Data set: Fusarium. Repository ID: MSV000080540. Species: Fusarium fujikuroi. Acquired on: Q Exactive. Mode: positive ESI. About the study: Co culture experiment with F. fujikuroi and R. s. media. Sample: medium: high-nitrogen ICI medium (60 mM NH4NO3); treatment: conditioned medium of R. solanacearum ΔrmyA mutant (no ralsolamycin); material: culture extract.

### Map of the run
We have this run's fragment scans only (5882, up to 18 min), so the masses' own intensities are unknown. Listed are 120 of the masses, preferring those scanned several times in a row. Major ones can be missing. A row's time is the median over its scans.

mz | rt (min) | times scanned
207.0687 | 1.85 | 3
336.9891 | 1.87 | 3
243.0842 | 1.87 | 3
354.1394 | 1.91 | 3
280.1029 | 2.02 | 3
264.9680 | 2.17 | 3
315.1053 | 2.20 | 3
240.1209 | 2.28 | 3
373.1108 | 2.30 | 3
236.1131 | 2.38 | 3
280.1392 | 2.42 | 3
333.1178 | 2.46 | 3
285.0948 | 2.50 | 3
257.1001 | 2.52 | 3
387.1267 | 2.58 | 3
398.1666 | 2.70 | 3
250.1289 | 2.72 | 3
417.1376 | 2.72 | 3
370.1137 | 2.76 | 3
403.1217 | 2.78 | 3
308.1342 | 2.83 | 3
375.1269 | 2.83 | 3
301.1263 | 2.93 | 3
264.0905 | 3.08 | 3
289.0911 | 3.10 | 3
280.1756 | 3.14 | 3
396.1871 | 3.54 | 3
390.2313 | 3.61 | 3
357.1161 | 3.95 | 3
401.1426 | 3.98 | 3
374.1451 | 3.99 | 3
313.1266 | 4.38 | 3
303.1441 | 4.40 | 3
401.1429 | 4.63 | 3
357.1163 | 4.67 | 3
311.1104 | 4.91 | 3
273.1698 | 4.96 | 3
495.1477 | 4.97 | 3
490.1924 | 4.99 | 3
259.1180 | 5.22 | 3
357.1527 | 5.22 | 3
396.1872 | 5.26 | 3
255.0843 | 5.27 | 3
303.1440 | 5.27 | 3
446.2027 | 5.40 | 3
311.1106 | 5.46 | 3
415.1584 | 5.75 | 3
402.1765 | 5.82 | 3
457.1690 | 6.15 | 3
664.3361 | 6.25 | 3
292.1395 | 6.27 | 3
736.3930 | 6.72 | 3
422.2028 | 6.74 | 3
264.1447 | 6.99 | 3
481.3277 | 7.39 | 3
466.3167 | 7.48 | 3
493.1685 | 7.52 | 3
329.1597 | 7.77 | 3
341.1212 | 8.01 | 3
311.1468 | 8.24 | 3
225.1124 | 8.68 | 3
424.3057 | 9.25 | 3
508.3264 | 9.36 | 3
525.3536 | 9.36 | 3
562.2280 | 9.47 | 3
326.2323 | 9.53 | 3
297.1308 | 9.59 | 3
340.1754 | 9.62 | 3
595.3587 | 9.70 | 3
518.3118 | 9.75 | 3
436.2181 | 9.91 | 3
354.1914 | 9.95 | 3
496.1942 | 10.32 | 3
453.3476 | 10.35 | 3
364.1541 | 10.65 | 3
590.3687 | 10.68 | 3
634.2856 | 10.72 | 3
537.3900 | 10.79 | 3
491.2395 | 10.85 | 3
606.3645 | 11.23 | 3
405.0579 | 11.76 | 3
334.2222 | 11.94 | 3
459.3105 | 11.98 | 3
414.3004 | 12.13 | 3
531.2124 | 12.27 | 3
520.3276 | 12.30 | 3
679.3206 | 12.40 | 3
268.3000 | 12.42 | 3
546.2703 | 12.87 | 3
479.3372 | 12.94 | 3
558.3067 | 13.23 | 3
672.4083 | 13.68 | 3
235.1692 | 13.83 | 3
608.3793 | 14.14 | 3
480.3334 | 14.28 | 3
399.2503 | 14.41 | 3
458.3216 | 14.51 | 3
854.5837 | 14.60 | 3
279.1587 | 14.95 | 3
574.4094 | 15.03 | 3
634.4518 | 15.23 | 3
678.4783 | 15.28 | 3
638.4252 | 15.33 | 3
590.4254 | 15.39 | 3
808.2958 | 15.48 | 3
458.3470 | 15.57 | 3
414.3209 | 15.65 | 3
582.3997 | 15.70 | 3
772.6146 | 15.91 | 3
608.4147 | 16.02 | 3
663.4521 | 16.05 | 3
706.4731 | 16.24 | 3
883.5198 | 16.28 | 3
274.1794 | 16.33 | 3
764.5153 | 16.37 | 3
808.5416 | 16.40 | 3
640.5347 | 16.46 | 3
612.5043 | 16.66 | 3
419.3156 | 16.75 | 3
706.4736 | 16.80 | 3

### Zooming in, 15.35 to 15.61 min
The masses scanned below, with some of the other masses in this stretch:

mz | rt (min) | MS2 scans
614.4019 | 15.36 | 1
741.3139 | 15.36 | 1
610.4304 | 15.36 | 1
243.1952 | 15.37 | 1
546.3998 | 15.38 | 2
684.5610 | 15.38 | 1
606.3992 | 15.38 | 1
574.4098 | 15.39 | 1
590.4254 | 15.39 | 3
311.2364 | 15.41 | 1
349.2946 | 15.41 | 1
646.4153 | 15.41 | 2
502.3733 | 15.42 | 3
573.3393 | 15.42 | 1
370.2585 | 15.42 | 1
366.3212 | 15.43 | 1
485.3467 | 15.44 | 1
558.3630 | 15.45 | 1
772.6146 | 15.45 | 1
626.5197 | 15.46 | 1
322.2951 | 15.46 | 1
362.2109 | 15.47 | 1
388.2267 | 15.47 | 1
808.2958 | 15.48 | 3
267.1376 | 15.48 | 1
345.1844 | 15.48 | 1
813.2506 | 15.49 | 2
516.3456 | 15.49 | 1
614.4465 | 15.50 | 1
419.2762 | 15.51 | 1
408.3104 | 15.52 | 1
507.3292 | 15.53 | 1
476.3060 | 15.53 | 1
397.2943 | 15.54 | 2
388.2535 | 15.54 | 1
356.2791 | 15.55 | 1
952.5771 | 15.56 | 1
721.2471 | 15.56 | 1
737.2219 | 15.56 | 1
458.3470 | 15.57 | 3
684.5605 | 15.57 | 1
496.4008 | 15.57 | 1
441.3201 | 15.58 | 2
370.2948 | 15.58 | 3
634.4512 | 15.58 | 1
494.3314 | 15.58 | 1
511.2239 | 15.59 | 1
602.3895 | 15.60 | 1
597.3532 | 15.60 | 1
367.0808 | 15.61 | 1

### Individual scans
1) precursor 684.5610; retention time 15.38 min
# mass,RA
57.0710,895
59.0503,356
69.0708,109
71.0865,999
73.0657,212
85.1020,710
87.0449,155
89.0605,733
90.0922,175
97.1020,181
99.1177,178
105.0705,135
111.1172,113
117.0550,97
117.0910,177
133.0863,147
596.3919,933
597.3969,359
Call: Likely formula C36H74O10 ([M+NH4]+, ion C36H78NO10+). Likely class: Organooxygen compounds.
Annotated peaks:
57.0710 C4H9+
59.0503 C3H7O+
69.0708 C5H9+
71.0865 C5H11+
73.0657 C4H9O+
85.1020 C6H13+
87.0449 C4H7O2+
97.1020 C7H13+
99.1177 C7H15+
105.0705 C8H9+
111.1172 C8H15+
117.0550 C5H9O3+
117.0910 C6H13O2+
Candidates for C36H74O10 [M+NH4]+, with the chance of each:
CCCCCCCCCCCCOCC(C)OCC(C)OCC(C)OCC(C)OCC(C)OCC(C)OCCOCCOCCO, p=23%
CCCCCCCCCCCCCCCCCCOCCOCCOCCOCCOCCOCCOCCOCCOCCO, p=6%
CCCCCCCCCCCCCCOCC(C)OCC(C)OCC(C)OCC(C)OCCOCCOCCOCCOCCO, p=4%
other, p=67%

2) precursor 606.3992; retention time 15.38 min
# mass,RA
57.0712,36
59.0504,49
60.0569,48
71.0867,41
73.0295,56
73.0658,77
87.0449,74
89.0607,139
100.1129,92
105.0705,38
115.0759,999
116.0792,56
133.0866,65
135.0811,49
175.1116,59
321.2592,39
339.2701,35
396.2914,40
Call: Tentative composition C34H56NO8+.
Annotated peaks:
59.0504 C3H7O+
71.0867 C5H11+
73.0295 C3H5O2+
73.0658 C4H9O+
87.0449 C4H7O2+
100.1129 C6H14N+
115.0759 C6H11O2+
135.0811 C9H11O+
175.1116 C12H15O+
396.2914 C26H38NO2+

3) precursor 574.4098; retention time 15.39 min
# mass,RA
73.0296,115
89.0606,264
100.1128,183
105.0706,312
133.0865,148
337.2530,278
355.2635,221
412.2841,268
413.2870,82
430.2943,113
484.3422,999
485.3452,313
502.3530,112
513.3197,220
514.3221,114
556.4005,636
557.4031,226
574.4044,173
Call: Tentative composition C34H56NO6+.
Annotated peaks:
73.0296 C3H5O2+
100.1128 C6H14N+
105.0706 C8H9+
337.2530 C24H33O+
355.2635 C24H35O2+
430.2943 C26H40NO4+
484.3422 C30H46NO4+ (C4H10O2 lost)
502.3530 C30H48NO5+ (C4H8O lost)
556.4005 C34H54NO5+ (H2O lost)

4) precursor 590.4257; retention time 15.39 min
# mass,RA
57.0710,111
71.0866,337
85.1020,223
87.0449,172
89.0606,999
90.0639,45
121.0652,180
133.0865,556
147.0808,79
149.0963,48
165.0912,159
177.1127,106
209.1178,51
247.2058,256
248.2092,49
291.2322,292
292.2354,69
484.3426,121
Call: Tentatively CCCCCCCCCc1ccc(OCCOCCOCCOCCOCCOCCOCCOCCO)cc1 or a related isomer (C31H56O9, [M+NH4]+). Likely class: Phenol ethers.
Annotated peaks:
57.0710 C4H9+
71.0866 C5H11+
85.1020 C6H13+
87.0449 C4H7O2+
121.0652 C8H9O+
147.0808 C10H11O+
149.0963 C10H13O+
165.0912 C10H13O2+
209.1178 C12H17O3+
247.2058 C17H27O+
291.2322 C19H31O2+
484.3426 C27H48O7+•
Candidates for C31H56O9 [M+NH4]+, with the chance of each:
CCCCCCCCCc1ccc(OCCOCCOCCOCCOCCOCCOCCOCCO)cc1, p=42%
CCCCCCC(C)(C)c1ccc(OCCOCCOCCOCCOCCOCCOCCOCCO)cc1, p=7%
CCC(C)CCC(CC)c1ccc(OCCOCCOCCOCCOCCOCCOCCOCCO)cc1, p=3%
other, p=48%

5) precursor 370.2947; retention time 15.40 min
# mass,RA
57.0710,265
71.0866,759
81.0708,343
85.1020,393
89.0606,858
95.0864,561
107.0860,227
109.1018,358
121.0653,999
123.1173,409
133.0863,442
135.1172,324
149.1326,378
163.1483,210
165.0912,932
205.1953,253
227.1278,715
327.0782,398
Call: Likely formula C21H36O4 ([M+NH4]+, ion C21H40NO4+).
Annotated peaks:
57.0710 C4H9+
71.0866 C5H11+
81.0708 C6H9+
85.1020 C6H13+
95.0864 C7H11+
107.0860 C8H11+
109.1018 C8H13+
121.0653 C8H9O+
123.1173 C9H15+
135.1172 C10H15+
149.1326 C11H17+
163.1483 C12H19+
165.0912 C10H13O2+
205.1953 C15H25+
227.1278 C12H19O4+

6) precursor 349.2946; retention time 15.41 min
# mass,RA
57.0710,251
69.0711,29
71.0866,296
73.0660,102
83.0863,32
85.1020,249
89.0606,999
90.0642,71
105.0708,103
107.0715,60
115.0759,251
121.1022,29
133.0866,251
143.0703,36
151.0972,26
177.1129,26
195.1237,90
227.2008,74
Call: Tentatively 2-[2-[2-(2-undecoxyethoxy)ethoxy]ethoxy]ethanol, CCCCCCCCCCCOCCOCCOCCOCCO or a related isomer (C19H40O5, [M+H]+). Likely class: Organooxygen compounds.
Annotated peaks:
57.0710 C4H9+
71.0866 C5H11+
73.0660 C4H9O+
85.1020 C6H13+
105.0708 C8H9+
107.0715 C4H11O3+
115.0759 C6H11O2+
195.1237 C8H19O5+

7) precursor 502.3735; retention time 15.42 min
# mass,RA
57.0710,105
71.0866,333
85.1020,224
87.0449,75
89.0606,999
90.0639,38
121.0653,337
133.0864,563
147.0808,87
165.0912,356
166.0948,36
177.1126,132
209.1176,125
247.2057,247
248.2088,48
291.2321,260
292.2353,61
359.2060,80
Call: Likely formula C27H48O7 ([M+NH4]+, ion C27H52NO7+). Likely class: Benzene and substituted derivatives.
Annotated peaks:
57.0710 C4H9+
71.0866 C5H11+
85.1020 C6H13+
87.0449 C4H7O2+
121.0653 C8H9O+
147.0808 C10H11O+
165.0912 C10H13O2+
209.1176 C12H17O3+
247.2057 C17H27O+
359.2060 C18H31O7+
Candidates for C27H48O7 [M+NH4]+, with the chance of each:
CCCCCCC(C)(C)c1ccc(OCCOCCOCCOCCOCCOCCO)cc1, p=21%
CCCCCCCCCc1ccc(OCCOCCOCCOCCOCCOCCO)cc1, p=14%
other, p=65%

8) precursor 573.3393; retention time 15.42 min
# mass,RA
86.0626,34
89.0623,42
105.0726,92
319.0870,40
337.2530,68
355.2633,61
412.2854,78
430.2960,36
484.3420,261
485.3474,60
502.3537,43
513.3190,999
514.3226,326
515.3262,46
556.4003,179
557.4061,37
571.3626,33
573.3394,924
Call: Likely formula C31H50O8 ([M+Na]+, ion C31H50NaO8+).
Annotated peaks:
513.3190 C29H46NaO6+ (C2H4O2 lost)
573.3394 C31H50NaO8+ (precursor)

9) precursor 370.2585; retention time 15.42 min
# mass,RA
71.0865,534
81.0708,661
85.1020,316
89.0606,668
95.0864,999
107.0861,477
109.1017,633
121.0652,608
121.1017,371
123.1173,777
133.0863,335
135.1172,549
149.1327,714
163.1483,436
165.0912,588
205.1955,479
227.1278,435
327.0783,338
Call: Likely formula C20H32O5 ([M+NH4]+, ion C20H36NO5+).
Annotated peaks:
71.0865 C5H11+
81.0708 C6H9+
85.1020 C6H13+
95.0864 C7H11+
107.0861 C8H11+
109.1017 C8H13+
121.0652 C8H9O+
121.1017 C9H13+
123.1173 C9H15+
135.1172 C10H15+
149.1327 C11H17+
163.1483 C12H19+
165.0912 C10H13O2+
205.1955 C15H25+
227.1278 C12H19O4+

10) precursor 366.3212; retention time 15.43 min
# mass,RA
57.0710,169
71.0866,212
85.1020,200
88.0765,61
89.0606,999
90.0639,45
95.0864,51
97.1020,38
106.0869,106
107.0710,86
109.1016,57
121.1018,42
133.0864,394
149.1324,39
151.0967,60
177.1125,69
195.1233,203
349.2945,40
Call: Appears at about the same time as scan 6, and the two masses fit one molecule, C19H40O5, as [M+H]+ there and [M+NH4]+ here. So this ion is probably C19H44NO5+.
Annotated peaks:
57.0710 C4H9+
71.0866 C5H11+
85.1020 C6H13+
95.0864 C7H11+
107.0710 C4H11O3+
109.1016 C8H13+
121.1018 C9H13+
151.0967 C6H15O4+
195.1233 C8H19O5+
349.2945 C19H41O5+ (NH3 lost)
Candidates for C19H40O5 [M+NH4]+, with the chance of each:
2-[2-[2-(2-undecoxyethoxy)ethoxy]ethoxy]ethanol, CCCCCCCCCCCOCCOCCOCCOCCO, p=50%
2-[2-[2-[2-(9-methyldecoxy)ethoxy]ethoxy]ethoxy]ethanol, CC(C)CCCCCCCCOCCOCCOCCOCCO, p=4%
other, p=46%

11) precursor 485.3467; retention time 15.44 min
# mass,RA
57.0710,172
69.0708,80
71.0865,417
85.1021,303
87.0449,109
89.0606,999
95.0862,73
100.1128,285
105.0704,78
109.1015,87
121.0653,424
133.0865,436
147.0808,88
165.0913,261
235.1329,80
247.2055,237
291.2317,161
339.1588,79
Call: Appears at about the same time as scan 7, and the two masses fit one molecule, C27H48O7, as [M+NH4]+ there and [M+H]+ here. Tentatively CCCCCCCCCc1ccc(OCCOCCOCCOCCOCCOCCO)cc1 or a related isomer (C27H48O7, [M+H]+).
Annotated peaks:
57.0710 C4H9+
69.0708 C5H9+
71.0865 C5H11+
85.1021 C6H13+
87.0449 C4H7O2+
95.0862 C7H11+
105.0704 C8H9+
109.1015 C8H13+
121.0653 C8H9O+
147.0808 C10H11O+
165.0913 C10H13O2+
235.1329 C14H19O3+
247.2055 C17H27O+
291.2317 C19H31O2+
Candidates for C27H48O7 [M+H]+, with the chance of each:
CCCCCCCCCc1ccc(OCCOCCOCCOCCOCCOCCO)cc1, p=37%
CCCCCCCCCc1ccccc1OCCOCCOCCOCCOCCOCCO, p=5%
CCCCCCC(C)(C)c1ccc(OCCOCCOCCOCCOCCOCCO)cc1, p=4%
other, p=54%

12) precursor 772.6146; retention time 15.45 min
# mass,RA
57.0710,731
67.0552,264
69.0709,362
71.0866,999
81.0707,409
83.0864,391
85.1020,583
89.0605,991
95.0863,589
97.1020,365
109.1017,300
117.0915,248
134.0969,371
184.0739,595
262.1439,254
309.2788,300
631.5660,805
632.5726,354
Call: Fragments with one fitting formula: 134.0969 C9H12N+, 109.1017 C8H13+, 97.1020 C7H13+, 95.0863 C7H11+, 89.0605 C4H9O2+, 85.1020 C6H13+, 83.0864 C6H11+, 81.0707 C6H9+, 71.0866 C5H11+, 69.0709 C5H9+, 67.0552 C5H7+, 57.0710 C4H9+. Often a marker: 89.0605 (polyethylene glycol unit); isomers are possible.

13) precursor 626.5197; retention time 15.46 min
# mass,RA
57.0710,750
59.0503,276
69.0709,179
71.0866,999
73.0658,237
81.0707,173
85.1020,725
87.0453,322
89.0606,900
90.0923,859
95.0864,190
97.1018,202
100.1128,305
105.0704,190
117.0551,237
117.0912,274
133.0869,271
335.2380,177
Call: Composition C33H72NO9+; not identified further. Likely class: Organooxygen compounds.
Annotated peaks:
57.0710 C4H9+
59.0503 C3H7O+
69.0709 C5H9+
71.0866 C5H11+
73.0658 C4H9O+
81.0707 C6H9+
85.1020 C6H13+
87.0453 C4H7O2+
95.0864 C7H11+
97.1018 C7H13+
105.0704 C8H9+
117.0551 C5H9O3+
117.0912 C6H13O2+

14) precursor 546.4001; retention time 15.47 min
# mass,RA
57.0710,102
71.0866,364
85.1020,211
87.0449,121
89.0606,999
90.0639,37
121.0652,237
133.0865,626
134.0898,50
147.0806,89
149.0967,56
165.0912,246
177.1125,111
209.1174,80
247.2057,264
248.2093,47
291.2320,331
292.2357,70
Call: Tentatively CCCCCCCCCc1ccc(OCCOCCOCCOCCOCCOCCOCCO)cc1 or a related isomer (C29H52O8, [M+NH4]+). Likely class: Benzene and substituted derivatives.
Annotated peaks:
57.0710 C4H9+
71.0866 C5H11+
85.1020 C6H13+
87.0449 C4H7O2+
121.0652 C8H9O+
147.0806 C10H11O+
149.0967 C10H13O+
165.0912 C10H13O2+
209.1174 C12H17O3+
247.2057 C17H27O+
291.2320 C19H31O2+
Candidates for C29H52O8 [M+NH4]+, with the chance of each:
CCCCCCCCCc1ccc(OCCOCCOCCOCCOCCOCCOCCO)cc1, p=22%
CCCCCCC(C)(C)c1ccc(OCCOCCOCCOCCOCCOCCOCCO)cc1, p=18%
other, p=60%

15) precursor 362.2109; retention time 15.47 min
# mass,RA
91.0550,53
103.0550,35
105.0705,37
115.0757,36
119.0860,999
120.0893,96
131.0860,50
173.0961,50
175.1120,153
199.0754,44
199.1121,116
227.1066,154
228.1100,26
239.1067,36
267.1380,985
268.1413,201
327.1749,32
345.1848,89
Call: Likely formula C24H24O2 ([M+NH4]+, ion C24H28NO2+).
Annotated peaks:
91.0550 C7H7+
119.0860 C9H11+
131.0860 C10H11+
173.0961 C12H13O+
175.1120 C12H15O+
199.0754 C13H11O2+
199.1121 C14H15O+
227.1066 C15H15O2+
267.1380 C18H19O2+ (C6H9N lost)
345.1848 C24H25O2+ (NH3 lost)

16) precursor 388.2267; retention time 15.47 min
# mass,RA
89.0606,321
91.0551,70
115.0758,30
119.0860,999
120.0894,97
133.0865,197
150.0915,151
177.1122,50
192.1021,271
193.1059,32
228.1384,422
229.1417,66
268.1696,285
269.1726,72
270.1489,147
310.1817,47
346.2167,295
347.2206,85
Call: Likely formula C26H29NO2 ([M+H]+, ion C26H30NO2+). Likely class: Benzene and substituted derivatives.
Annotated peaks:
91.0551 C7H7+
119.0860 C9H11+
150.0915 C9H12NO+
192.1021 C11H14NO2+
228.1384 C15H18NO+
268.1696 C18H22NO+
270.1489 C17H20NO2+
310.1817 C20H24NO2+ (C6H6 lost)
346.2167 C24H28NO+ (C2H2O lost)

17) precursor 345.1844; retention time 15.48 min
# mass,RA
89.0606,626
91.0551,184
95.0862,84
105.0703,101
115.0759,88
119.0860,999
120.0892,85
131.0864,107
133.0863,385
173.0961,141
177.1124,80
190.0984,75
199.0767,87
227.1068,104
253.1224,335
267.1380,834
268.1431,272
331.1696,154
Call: Comes out with scan 15, and together they fit one molecule, C24H24O2, as [M+NH4]+ there and [M+H]+ here. That would make the ion C24H25O2+.
Annotated peaks:
91.0551 C7H7+
95.0862 C7H11+
105.0703 C8H9+
115.0759 C6H11O2+
119.0860 C9H11+
131.0864 C10H11+
173.0961 C12H13O+
199.0767 C13H11O2+
227.1068 C15H15O2+
253.1224 C17H17O2+ (C7H8 lost)
267.1380 C18H19O2+ (C6H6 lost)
331.1696 C23H23O2+ (CH2 lost)

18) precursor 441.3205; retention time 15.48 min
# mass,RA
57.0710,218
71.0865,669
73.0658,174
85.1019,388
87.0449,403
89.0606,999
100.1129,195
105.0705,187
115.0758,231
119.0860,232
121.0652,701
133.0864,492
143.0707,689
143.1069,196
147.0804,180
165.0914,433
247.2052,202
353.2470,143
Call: Tentatively CCCCCCCCCc1ccc(OCCOCCOCCOCCOCCO)cc1 or a related isomer (C25H44O6, [M+H]+). Likely class: Phenol ethers.
Annotated peaks:
57.0710 C4H9+
71.0865 C5H11+
73.0658 C4H9O+
85.1019 C6H13+
87.0449 C4H7O2+
105.0705 C8H9+
115.0758 C6H11O2+
119.0860 C9H11+
121.0652 C8H9O+
143.1069 C8H15O2+
147.0804 C10H11O+
165.0914 C10H13O2+
247.2052 C17H27O+
353.2470 C24H33O2+
Candidates for C25H44O6 [M+H]+, with the chance of each:
CCCCCCCCCc1ccc(OCCOCCOCCOCCOCCO)cc1, p=41%
other, p=59%

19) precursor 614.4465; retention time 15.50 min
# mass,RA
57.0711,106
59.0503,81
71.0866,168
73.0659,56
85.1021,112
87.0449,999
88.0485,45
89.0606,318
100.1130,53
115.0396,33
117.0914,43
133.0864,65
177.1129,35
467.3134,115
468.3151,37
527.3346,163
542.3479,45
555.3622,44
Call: Tentatively CCCCCCCCCCOCCOCCOCCOCCOCCOCCOCCOCCOCCOC(C)=O or a related isomer (C30H60O11, [M+NH4]+).
Annotated peaks:
57.0711 C4H9+
59.0503 C3H7O+
71.0866 C5H11+
73.0659 C4H9O+
85.1021 C6H13+
87.0449 C4H7O2+
89.0606 C4H9O2+
117.0914 C6H13O2+
133.0864 C6H13O3+

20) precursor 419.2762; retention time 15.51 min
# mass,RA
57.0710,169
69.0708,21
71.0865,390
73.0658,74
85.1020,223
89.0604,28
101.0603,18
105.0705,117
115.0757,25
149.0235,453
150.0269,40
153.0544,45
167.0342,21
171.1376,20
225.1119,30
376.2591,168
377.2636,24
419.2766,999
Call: Likely formula C23H40O5 ([M+Na]+, ion C23H40NaO5+). Another ion of the same compound would help confirm this.
Annotated peaks:
57.0710 C4H9+
69.0708 C5H9+
71.0865 C5H11+
73.0658 C4H9O+
85.1020 C6H13+
105.0705 C8H9+
115.0757 C6H11O2+
149.0235 C8H5O3+
153.0544 C8H9O3+
167.0342 C8H7O4+
171.1376 C10H19O2+
419.2766 C23H40NaO5+ (precursor)

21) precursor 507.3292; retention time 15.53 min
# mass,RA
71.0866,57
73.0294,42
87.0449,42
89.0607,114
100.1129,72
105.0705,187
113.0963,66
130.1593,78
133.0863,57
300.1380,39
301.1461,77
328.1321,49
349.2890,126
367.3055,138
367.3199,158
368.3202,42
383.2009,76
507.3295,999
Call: Likely formula C27H48O7 ([M+Na]+, ion C27H48NaO7+). Another ion of the same compound would help confirm this.
Annotated peaks:
71.0866 C5H11+
73.0294 C3H5O2+
87.0449 C4H7O2+
105.0705 C8H9+
113.0963 C7H13O+
507.3295 C27H48NaO7+ (precursor)

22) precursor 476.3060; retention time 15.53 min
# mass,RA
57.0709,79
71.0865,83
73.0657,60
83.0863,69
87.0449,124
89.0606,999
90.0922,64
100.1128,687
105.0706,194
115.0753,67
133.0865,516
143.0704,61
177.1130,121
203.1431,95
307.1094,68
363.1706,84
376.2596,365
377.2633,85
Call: Composition C20H46NO11+; not identified further. Likely class: Organooxygen compounds.
Annotated peaks:
57.0709 C4H9+
71.0865 C5H11+
73.0657 C4H9O+
83.0863 C6H11+
87.0449 C4H7O2+
89.0606 C4H9O2+
105.0706 C8H9+
115.0753 C6H11O2+
133.0865 C6H13O3+
177.1130 C8H17O4+
203.1431 C14H19O+

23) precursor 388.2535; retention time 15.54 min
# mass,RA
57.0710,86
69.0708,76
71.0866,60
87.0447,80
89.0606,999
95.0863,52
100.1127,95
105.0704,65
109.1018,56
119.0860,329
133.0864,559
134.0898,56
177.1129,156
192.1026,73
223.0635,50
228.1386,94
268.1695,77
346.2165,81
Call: [M+NH4]+ of C16H34O9, probably Octaethylene glycol, OCCOCCOCCOCCOCCOCCOCCOCCO.
Annotated peaks:
57.0710 C4H9+
69.0708 C5H9+
71.0866 C5H11+
87.0447 C4H7O2+
89.0606 C4H9O2+ (piece *CCOCCO)
95.0863 C7H11+
105.0704 C8H9+
109.1018 C8H13+
119.0860 C9H11+
133.0864 C6H13O3+ (piece *CCOCCOCCO)
177.1129 C8H17O4+ (piece *CCOCCOCCOCCO)
192.1026 C11H14NO2+
Candidates for C16H34O9 [M+NH4]+, with the chance of each:
Octaethylene glycol, OCCOCCOCCOCCOCCOCCOCCOCCO, p=83%
other, p=17%

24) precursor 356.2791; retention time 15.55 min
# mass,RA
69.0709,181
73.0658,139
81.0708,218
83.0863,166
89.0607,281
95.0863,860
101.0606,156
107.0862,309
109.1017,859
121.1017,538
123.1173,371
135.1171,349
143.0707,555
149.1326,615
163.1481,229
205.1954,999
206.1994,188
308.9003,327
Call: Likely formula C20H34O4 ([M+NH4]+, ion C20H38NO4+). Likely class: Prenol lipids.
Annotated peaks:
69.0709 C5H9+
73.0658 C4H9O+
81.0708 C6H9+
83.0863 C6H11+
95.0863 C7H11+
101.0606 C5H9O2+
107.0862 C8H11+
109.1017 C8H13+
121.1017 C9H13+
123.1173 C9H15+
135.1171 C10H15+
149.1326 C11H17+
163.1481 C12H19+
205.1954 C15H25+

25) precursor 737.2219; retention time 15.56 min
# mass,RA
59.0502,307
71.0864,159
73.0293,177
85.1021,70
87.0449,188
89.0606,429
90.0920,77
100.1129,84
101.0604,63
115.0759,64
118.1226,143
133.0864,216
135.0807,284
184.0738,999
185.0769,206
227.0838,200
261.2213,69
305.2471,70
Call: Fragments with one fitting formula: 118.1226 C6H16NO+, 101.0604 C5H9O2+, 100.1129 C6H14N+, 90.0920 C4H12NO+, 89.0606 C4H9O2+, 87.0449 C4H7O2+, 85.1021 C6H13+, 73.0293 C3H5O2+, 71.0864 C5H11+, 59.0502 C3H7O+. Often a marker: 89.0606 (polyethylene glycol unit); isomers are possible.

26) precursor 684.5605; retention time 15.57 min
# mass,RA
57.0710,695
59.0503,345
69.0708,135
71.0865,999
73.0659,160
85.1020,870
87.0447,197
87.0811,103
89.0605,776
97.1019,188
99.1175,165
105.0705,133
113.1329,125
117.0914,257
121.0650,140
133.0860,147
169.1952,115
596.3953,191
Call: Likely formula C36H74O10 ([M+NH4]+, ion C36H78NO10+). Likely class: Organooxygen compounds.
Annotated peaks:
57.0710 C4H9+
59.0503 C3H7O+
69.0708 C5H9+
71.0865 C5H11+
73.0659 C4H9O+
85.1020 C6H13+
87.0447 C4H7O2+
87.0811 C5H11O+
97.1019 C7H13+
99.1175 C7H15+
105.0705 C8H9+
113.1329 C8H17+
117.0914 C6H13O2+
121.0650 C8H9O+
169.1952 C12H25+
Candidates for C36H74O10 [M+NH4]+, with the chance of each:
CCCCCCCCCCCCOCC(C)OCC(C)OCC(C)OCC(C)OCC(C)OCC(C)OCCOCCOCCO, p=23%
CCCCCCCCCCCCCCCCCCOCCOCCOCCOCCOCCOCCOCCOCCOCCO, p=6%
CCCCCCCCCCCCCCOCC(C)OCC(C)OCC(C)OCC(C)OCCOCCOCCOCCOCCO, p=4%
other, p=67%

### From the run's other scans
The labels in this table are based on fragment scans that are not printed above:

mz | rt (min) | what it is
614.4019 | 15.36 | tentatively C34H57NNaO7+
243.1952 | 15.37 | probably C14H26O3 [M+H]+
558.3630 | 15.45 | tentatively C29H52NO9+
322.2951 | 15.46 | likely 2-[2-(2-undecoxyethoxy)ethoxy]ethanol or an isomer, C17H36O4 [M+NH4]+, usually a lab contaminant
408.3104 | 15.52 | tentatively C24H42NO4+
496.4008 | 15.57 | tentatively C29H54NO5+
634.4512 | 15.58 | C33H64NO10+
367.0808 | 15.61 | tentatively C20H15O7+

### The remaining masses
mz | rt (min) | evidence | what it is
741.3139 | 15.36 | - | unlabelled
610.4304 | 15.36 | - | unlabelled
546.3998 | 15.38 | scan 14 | tentatively CCCCCCCCCc1ccc(OCCOCCOCCOCCOCCOCCOCCO)cc1 or an isomer, C29H52O8 [M+NH4]+, usually a lab contaminant
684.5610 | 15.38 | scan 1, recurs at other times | probably C36H74O10 [M+NH4]+ (perhaps background, or a peak's tail)
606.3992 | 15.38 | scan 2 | tentatively C34H56NO8+
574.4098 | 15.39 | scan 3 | tentatively C34H56NO6+
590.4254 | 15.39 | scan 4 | tentatively CCCCCCCCCc1ccc(OCCOCCOCCOCCOCCOCCOCCOCCO)cc1 or an isomer, C31H56O9 [M+NH4]+, usually a lab contaminant
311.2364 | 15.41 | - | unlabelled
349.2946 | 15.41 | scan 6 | tentatively 2-[2-[2-(2-undecoxyethoxy)ethoxy]ethoxy]ethanol or an isomer, C19H40O5 [M+H]+, usually a lab contaminant
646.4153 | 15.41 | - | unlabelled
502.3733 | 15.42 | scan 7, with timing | probably [M+NH4]+ of the molecule that gives 485.3467 (tentatively CCCCCCCCCc1ccc(OCCOCCOCCOCCOCCOCCO)cc1 or an isomer), usually a lab contaminant
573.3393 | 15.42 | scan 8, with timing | probably C31H50O8 [M+Na]+, though it may just be [M+2Na-H]+ of the molecule that gives 546.3998 (tentatively CCCCCCCCCc1ccc(OCCOCCOCCOCCOCCOCCOCCO)cc1 or an isomer), usually a lab contaminant
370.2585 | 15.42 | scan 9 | probably C20H32O5 [M+NH4]+
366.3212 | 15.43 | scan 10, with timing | probably [M+NH4]+ of the molecule that gives 349.2946 (C19H40O5), usually a lab contaminant
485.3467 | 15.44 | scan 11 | tentatively CCCCCCCCCc1ccc(OCCOCCOCCOCCOCCOCCO)cc1 or an isomer, C27H48O7 [M+H]+, usually a lab contaminant
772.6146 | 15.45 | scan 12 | unlabelled
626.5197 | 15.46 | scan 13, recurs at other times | C33H72NO9+ (perhaps background, or a peak's tail)
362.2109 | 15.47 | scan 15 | probably C24H24O2 [M+NH4]+
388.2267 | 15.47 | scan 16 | probably C26H29NO2 [M+H]+
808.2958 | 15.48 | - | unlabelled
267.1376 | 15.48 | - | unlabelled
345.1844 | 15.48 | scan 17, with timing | probably [M+H]+ of the molecule that gives 362.2109 (C24H24O2)
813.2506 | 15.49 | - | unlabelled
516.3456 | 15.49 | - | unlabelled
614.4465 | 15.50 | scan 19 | tentatively CCCCCCCCCCOCCOCCOCCOCCOCCOCCOCCOCCOCCOC(C)=O or an isomer, C30H60O11 [M+NH4]+, usually a lab contaminant
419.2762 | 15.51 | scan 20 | probably C23H40O5 [M+Na]+
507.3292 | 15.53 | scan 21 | probably C27H48O7 [M+Na]+
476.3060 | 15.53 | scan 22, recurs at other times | C20H46NO11+ (perhaps background, or a peak's tail)
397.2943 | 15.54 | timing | probably [M+H]+ of the molecule that gives 419.2762 (C23H40O5)
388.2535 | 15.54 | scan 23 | likely Octaethylene glycol, C16H34O9 [M+NH4]+, usually a lab contaminant
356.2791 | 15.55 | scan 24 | probably C20H34O4 [M+NH4]+
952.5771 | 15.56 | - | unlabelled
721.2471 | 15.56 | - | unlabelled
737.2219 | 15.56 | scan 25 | unlabelled
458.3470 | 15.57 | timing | probably [M+NH4]+ of the molecule that gives 441.3201 (tentatively CCCCCCCCCc1ccc(OCCOCCOCCOCCOCCO)cc1 or an isomer), usually a lab contaminant
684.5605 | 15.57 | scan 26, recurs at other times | probably C36H74O10 [M+NH4]+ (perhaps background, or a peak's tail)
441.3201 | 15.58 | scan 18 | tentatively CCCCCCCCCc1ccc(OCCOCCOCCOCCOCCO)cc1 or an isomer, C25H44O6 [M+H]+, usually a lab contaminant
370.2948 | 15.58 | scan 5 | probably C21H36O4 [M+NH4]+, in a PEG-type series, so probably a contaminant
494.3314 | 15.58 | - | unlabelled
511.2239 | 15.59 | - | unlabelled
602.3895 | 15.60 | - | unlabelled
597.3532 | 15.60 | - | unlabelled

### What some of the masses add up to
- At 15.41 min, 2 masses probably come from one molecule, tentatively 2-[2-[2-(2-undecoxyethoxy)ethoxy]ethoxy]ethanol or an isomer (C19H40O5), usually a lab contaminant: 349.2946 [M+H]+ and 366.3212 [M+NH4]+.
- At 15.44 min, 2 masses probably come from one molecule, tentatively CCCCCCCCCc1ccc(OCCOCCOCCOCCOCCOCCO)cc1 or an isomer (C27H48O7), usually a lab contaminant: 485.3467 [M+H]+ and 502.3733 [M+NH4]+.
- At 15.47 min, 2 masses probably come from one molecule, C24H24O2: 362.2109 [M+NH4]+ and 345.1844 [M+H]+.
- At 15.51 min, 2 masses probably come from one molecule, C23H40O5: 419.2762 [M+Na]+ and 397.2943 [M+H]+.
- At 15.58 min, 2 masses probably come from one molecule, tentatively CCCCCCCCCc1ccc(OCCOCCOCCOCCOCCO)cc1 or an isomer (C25H44O6), usually a lab contaminant: 441.3201 [M+H]+ and 458.3470 [M+NH4]+.